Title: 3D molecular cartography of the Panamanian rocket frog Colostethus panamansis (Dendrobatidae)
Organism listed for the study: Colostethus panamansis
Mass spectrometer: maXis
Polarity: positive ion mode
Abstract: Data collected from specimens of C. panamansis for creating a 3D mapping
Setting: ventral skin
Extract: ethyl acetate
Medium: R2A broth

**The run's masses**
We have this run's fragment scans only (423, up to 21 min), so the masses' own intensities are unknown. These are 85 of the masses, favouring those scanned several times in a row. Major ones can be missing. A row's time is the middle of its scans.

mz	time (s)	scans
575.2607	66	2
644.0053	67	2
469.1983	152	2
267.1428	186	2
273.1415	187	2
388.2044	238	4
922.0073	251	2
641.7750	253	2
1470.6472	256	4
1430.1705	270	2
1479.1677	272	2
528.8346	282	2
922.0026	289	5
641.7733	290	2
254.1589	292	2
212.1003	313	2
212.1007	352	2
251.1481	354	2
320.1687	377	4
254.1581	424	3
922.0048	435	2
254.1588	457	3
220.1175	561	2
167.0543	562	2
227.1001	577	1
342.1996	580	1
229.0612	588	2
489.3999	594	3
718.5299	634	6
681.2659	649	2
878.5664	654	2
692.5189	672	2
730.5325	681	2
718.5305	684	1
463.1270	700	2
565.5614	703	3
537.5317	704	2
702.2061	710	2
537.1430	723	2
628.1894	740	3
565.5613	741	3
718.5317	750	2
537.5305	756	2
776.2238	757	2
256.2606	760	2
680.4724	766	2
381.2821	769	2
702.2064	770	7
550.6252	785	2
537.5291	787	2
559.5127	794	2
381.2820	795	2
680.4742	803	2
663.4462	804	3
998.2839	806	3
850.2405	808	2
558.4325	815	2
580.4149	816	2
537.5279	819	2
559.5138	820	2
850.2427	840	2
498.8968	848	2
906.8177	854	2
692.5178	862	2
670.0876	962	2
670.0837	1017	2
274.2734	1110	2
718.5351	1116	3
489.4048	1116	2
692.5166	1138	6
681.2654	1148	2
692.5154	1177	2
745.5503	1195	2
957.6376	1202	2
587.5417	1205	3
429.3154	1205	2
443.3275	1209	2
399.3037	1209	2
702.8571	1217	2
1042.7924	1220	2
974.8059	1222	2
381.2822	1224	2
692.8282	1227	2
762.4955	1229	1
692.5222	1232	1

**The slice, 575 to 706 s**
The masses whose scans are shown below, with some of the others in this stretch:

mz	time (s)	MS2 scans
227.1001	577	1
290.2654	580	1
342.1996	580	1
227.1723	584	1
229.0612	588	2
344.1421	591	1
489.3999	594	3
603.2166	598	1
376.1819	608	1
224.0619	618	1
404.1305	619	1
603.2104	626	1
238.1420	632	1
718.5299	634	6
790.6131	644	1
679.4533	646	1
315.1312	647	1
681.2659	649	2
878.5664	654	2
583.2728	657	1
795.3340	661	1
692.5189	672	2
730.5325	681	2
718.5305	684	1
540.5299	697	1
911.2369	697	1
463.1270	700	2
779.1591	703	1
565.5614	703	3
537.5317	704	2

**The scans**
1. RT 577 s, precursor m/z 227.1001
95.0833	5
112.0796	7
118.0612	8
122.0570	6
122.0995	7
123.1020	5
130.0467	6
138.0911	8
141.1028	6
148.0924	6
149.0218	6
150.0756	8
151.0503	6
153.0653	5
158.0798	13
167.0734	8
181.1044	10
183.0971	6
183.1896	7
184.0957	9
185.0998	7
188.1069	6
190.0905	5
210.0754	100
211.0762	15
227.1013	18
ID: Formula candidates: C10H15N2O4+, score 0.43. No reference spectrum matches.

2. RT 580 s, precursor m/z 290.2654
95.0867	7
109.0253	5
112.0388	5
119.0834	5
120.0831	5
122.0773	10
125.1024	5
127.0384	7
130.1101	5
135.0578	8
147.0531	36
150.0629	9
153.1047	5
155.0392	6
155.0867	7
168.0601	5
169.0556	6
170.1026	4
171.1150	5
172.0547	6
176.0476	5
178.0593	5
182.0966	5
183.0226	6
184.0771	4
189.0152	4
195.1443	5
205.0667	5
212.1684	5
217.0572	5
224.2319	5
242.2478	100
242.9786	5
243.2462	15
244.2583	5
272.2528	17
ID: Precursor loses H2O to 272.2528. Formula: undetermined. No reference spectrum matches.

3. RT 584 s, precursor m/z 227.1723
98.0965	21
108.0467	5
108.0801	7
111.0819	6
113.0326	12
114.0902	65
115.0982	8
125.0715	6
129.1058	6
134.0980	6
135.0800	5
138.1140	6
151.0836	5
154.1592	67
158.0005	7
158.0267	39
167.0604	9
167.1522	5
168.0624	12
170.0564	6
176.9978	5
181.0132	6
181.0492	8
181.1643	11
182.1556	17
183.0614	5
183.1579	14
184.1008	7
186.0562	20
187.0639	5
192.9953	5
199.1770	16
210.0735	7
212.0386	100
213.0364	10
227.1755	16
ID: The ion at 114.0902 would be the monomer if this is a proton-bound dimer. Precursor loses CO to 199.1770. Small ions: 154.1592 C10H20N+. Formula: undetermined. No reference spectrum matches.

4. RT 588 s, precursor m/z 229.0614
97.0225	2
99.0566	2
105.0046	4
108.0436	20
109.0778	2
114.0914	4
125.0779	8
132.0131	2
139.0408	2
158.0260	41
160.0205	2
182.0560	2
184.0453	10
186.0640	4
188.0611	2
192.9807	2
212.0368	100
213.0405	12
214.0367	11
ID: Ion C9H13N2O3S+, likely [M+H]+ of C9H12N2O3S; structure open. Estimated probability 0.89.
Annotated peaks:
108.0436: C6H6NO+
158.0260: C6H8NO2S+ loss of C3H5NO
212.0368: C9H10NO3S+ loss of NH3

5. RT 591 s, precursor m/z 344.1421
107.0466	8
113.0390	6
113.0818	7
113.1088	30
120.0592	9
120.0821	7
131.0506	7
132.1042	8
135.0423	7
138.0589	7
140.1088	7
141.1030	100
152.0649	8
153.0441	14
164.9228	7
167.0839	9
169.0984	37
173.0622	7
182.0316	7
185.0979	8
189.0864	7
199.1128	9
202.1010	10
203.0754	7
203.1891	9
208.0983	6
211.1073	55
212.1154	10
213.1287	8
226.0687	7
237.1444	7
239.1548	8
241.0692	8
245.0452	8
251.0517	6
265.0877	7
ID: Small ions: 140.1088 C8H14NO+, 113.1088 C6H13N2+. Formula: undetermined. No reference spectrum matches.

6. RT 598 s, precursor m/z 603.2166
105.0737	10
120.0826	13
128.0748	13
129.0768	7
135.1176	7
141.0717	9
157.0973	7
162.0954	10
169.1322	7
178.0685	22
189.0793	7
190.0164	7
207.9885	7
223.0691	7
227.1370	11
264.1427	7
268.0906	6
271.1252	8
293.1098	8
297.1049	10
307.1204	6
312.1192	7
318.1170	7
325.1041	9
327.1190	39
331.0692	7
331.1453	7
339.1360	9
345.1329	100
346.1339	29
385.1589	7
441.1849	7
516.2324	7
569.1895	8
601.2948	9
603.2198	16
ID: Small ions: 135.1176 C10H15+. Formula: undetermined. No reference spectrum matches.

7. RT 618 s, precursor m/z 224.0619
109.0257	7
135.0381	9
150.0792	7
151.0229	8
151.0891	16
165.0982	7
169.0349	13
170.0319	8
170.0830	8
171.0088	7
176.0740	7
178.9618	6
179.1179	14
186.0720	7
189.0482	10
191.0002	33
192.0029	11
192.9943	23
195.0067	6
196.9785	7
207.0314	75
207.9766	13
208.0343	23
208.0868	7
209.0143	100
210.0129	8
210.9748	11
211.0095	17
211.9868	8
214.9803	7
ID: Likely metal adduct ion. Estimated probability 0.54.

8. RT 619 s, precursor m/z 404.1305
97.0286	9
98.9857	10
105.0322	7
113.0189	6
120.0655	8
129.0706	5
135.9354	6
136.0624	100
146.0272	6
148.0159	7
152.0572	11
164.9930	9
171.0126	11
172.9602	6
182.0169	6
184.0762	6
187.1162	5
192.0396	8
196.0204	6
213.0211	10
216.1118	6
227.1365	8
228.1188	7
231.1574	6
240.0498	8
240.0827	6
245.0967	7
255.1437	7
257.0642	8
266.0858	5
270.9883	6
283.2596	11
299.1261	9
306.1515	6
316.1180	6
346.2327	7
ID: Formula candidates: C15H22N3O10+, score 0.13. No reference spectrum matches.

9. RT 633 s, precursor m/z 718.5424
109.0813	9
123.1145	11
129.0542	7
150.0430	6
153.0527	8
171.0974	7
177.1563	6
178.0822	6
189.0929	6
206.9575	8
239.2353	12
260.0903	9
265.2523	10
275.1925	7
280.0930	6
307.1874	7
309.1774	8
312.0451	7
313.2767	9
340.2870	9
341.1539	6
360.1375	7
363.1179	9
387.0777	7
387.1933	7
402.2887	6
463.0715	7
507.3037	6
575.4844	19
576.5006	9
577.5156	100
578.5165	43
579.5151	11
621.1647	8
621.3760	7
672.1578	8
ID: [M+H]+ of PE 34:1, C39H76NO8P (rule-based lipid annotation).
Annotated peaks:
129.0542: C6H9O3+
189.0929: C12H13O2+
239.2353: C16H31O+
265.2523: C18H33O+
280.0930: C10H19NO6P+
307.1874: C18H27O4+
340.2870: C20H38NO3+
507.3037: C25H48O8P+
576.5006: C36H66NO4+
577.5156: C37H69O4+
579.5151: C33H72O5P+

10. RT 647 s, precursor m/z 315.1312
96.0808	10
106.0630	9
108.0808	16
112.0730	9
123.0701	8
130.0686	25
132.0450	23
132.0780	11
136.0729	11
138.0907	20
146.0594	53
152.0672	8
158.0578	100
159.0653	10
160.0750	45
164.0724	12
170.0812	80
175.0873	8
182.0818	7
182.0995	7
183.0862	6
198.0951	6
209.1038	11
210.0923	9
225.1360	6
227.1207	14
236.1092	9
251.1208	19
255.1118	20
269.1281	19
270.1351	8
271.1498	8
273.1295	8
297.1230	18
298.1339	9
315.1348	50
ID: Ion C17H19N2O4+, likely [M+H]+ of C17H18N2O4; structure open. Estimated probability 0.84.
Annotated peaks:
96.0808: C6H10N+
108.0808: C7H10N+
132.0450: C8H6NO+
138.0907: C8H12NO+
146.0594: C9H8NO+
159.0653: C7H11O4+
160.0750: C10H10NO+
164.0724: C9H10NO2+
170.0812: C8H12NO3+
175.0873: C10H11N2O+
182.0818: C9H12NO3+
210.0923: C14H12NO+
236.1092: C16H14NO+ loss of CH5NO3
251.1208: C16H15N2O+ loss of CH2O2 + H2O
255.1118: C15H15N2O2+ loss of C2H4O2
269.1281: C16H17N2O2+ loss of CH2O2
297.1230: C17H17N2O3+ loss of H2O
315.1348: C17H19N2O4+ (precursor)

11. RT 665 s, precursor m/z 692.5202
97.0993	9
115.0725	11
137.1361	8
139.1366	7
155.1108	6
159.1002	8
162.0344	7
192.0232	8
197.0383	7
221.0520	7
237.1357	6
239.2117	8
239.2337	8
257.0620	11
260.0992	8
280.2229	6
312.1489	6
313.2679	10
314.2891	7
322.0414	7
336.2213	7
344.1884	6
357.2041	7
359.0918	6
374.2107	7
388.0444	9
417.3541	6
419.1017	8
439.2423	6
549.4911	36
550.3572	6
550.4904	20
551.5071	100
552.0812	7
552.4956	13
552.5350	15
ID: Lipid: PE 32:0 (C37H74NO8P, [M+H]+). Sum composition; the individual chains are not resolved.
Annotated peaks:
97.0993: C7H13+
159.1002: C8H15O3+
439.2423: C20H40O8P+
549.4911: C35H65O4+
550.4904: C31H69NO4P+
551.5071: C35H67O4+
552.5350: C35H70NO3+

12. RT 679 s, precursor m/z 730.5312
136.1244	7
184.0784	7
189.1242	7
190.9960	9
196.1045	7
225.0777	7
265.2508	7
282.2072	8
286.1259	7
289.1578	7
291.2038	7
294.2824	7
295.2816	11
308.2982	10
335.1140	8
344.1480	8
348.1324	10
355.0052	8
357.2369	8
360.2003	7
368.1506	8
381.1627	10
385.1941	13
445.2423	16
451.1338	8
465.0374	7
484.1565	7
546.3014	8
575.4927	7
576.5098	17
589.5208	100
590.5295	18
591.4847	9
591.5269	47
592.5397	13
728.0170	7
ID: Best ion formula, uncertain: C40H77NO8P+.
Annotated peaks:
225.0777: C11H13O5+
265.2508: C18H33O+
282.2072: C16H28NO3+
294.2824: C19H36NO+
308.2982: C20H38NO+
576.5098: C33H71NO4P+
589.5208: C38H69O4+

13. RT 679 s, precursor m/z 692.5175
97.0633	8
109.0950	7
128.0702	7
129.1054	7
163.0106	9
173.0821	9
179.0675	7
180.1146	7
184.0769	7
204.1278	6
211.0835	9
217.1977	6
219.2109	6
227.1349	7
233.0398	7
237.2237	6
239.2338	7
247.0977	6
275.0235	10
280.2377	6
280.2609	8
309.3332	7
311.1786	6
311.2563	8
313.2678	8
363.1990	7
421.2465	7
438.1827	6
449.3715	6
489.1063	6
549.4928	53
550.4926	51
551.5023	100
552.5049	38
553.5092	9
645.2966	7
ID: Composition C37H75NO8P+; not identified further. Estimated probability 1.00. Class: Glycerophospholipids.
Annotated peaks:
97.0633: C6H9O+
128.0702: C6H10NO2+
173.0821: C8H13O4+
184.0769: C12H10NO+
217.1977: C16H25+
219.2109: C16H27+
237.2237: C16H29O+
247.0977: C14H15O4+
280.2609: C18H34NO+
311.2563: C19H35O3+
549.4928: C35H65O4+
550.4926: C31H69NO4P+
551.5023: C35H67O4+

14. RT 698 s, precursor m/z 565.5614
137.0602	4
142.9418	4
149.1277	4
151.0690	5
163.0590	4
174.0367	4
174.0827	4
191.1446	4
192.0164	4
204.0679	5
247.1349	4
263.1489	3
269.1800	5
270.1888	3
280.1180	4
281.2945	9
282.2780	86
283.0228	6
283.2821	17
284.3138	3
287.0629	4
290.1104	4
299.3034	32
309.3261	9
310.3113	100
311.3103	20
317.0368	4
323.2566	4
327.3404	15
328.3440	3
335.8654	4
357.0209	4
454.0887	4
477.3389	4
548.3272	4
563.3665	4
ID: Ion C36H73N2O2+, likely [M+H]+ of C36H72N2O2; structure open. Estimated probability 0.95.
Annotated peaks:
149.1277: C6H17N2O2+
281.2945: C18H37N2+
282.2780: C18H36NO+
299.3034: C18H39N2O+
309.3261: C20H41N2+
310.3113: C20H40NO+
327.3404: C20H43N2O+
Candidates for C36H72N2O2 [M+H]+, with the chance of each:
N-[2-(hexadecanoylamino)ethyl]octadecanamide, CCCCCCCCCCCCCCCCCC(=O)NCCNC(=O)CCCCCCCCCCCCCCC, p=0.56
other, p=0.44

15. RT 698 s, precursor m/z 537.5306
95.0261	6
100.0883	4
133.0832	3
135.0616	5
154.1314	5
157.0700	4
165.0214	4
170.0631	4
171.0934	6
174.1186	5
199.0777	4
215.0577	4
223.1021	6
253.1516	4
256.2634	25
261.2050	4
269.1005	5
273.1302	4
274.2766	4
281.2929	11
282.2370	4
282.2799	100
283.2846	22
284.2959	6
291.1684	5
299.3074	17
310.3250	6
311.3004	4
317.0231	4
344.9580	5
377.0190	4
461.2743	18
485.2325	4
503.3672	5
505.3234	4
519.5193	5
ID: Formula candidates: C34H69N2O2+, score 0.14. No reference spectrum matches.

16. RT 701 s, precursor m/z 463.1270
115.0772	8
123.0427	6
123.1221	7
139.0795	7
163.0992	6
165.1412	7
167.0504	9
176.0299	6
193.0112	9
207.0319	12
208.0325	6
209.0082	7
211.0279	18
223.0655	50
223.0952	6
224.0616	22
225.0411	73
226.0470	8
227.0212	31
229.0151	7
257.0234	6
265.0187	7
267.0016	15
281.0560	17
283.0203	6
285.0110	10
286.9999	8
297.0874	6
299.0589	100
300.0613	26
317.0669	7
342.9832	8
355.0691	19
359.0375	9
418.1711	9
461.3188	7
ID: Likely siloxane background ion. Estimated probability 0.92.

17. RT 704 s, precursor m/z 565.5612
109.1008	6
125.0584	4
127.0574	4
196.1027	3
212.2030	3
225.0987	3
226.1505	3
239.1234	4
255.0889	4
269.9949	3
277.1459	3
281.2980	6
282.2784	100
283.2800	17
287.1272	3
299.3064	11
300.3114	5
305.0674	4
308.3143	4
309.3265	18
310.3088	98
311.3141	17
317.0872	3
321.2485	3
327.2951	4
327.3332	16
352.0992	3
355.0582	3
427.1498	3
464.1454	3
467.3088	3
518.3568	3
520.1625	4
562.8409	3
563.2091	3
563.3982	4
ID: Ion C36H73N2O2+, likely [M+H]+ of C36H72N2O2; structure open. Estimated probability 0.95.
Annotated peaks:
109.1008: C8H13+
281.2980: C18H37N2+
282.2784: C18H36NO+
299.3064: C18H39N2O+
309.3265: C20H41N2+
310.3088: C20H40NO+
327.3332: C20H43N2O+
Candidates for C36H72N2O2 [M+H]+, with the chance of each:
N-[2-(hexadecanoylamino)ethyl]octadecanamide, CCCCCCCCCCCCCCCCCC(=O)NCCNC(=O)CCCCCCCCCCCCCCC, p=0.56
other, p=0.44

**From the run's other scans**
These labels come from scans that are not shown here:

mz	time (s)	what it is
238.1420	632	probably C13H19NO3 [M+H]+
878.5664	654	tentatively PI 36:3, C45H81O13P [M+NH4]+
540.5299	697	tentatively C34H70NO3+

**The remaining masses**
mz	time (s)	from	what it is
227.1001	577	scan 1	no label
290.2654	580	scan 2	no label
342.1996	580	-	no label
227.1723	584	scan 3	no label
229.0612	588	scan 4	probably C9H12N2O3S [M+H]+
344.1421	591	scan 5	no label
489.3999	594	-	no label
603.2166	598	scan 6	no label
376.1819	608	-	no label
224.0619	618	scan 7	probably a metal adduct ion
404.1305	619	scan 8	no label
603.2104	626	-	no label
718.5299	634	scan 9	PE 34:1, C39H76NO8P [M+H]+
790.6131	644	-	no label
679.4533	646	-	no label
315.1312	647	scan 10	probably C17H18N2O4 [M+H]+
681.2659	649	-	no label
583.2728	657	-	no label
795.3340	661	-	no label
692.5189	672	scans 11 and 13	PE 32:0, C37H74NO8P [M+H]+
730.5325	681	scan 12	tentatively C40H77NO8P+
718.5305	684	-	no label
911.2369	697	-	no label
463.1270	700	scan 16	probably a siloxane background ion
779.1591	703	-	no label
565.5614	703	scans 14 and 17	probably C36H72N2O2 [M+H]+
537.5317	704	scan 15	no label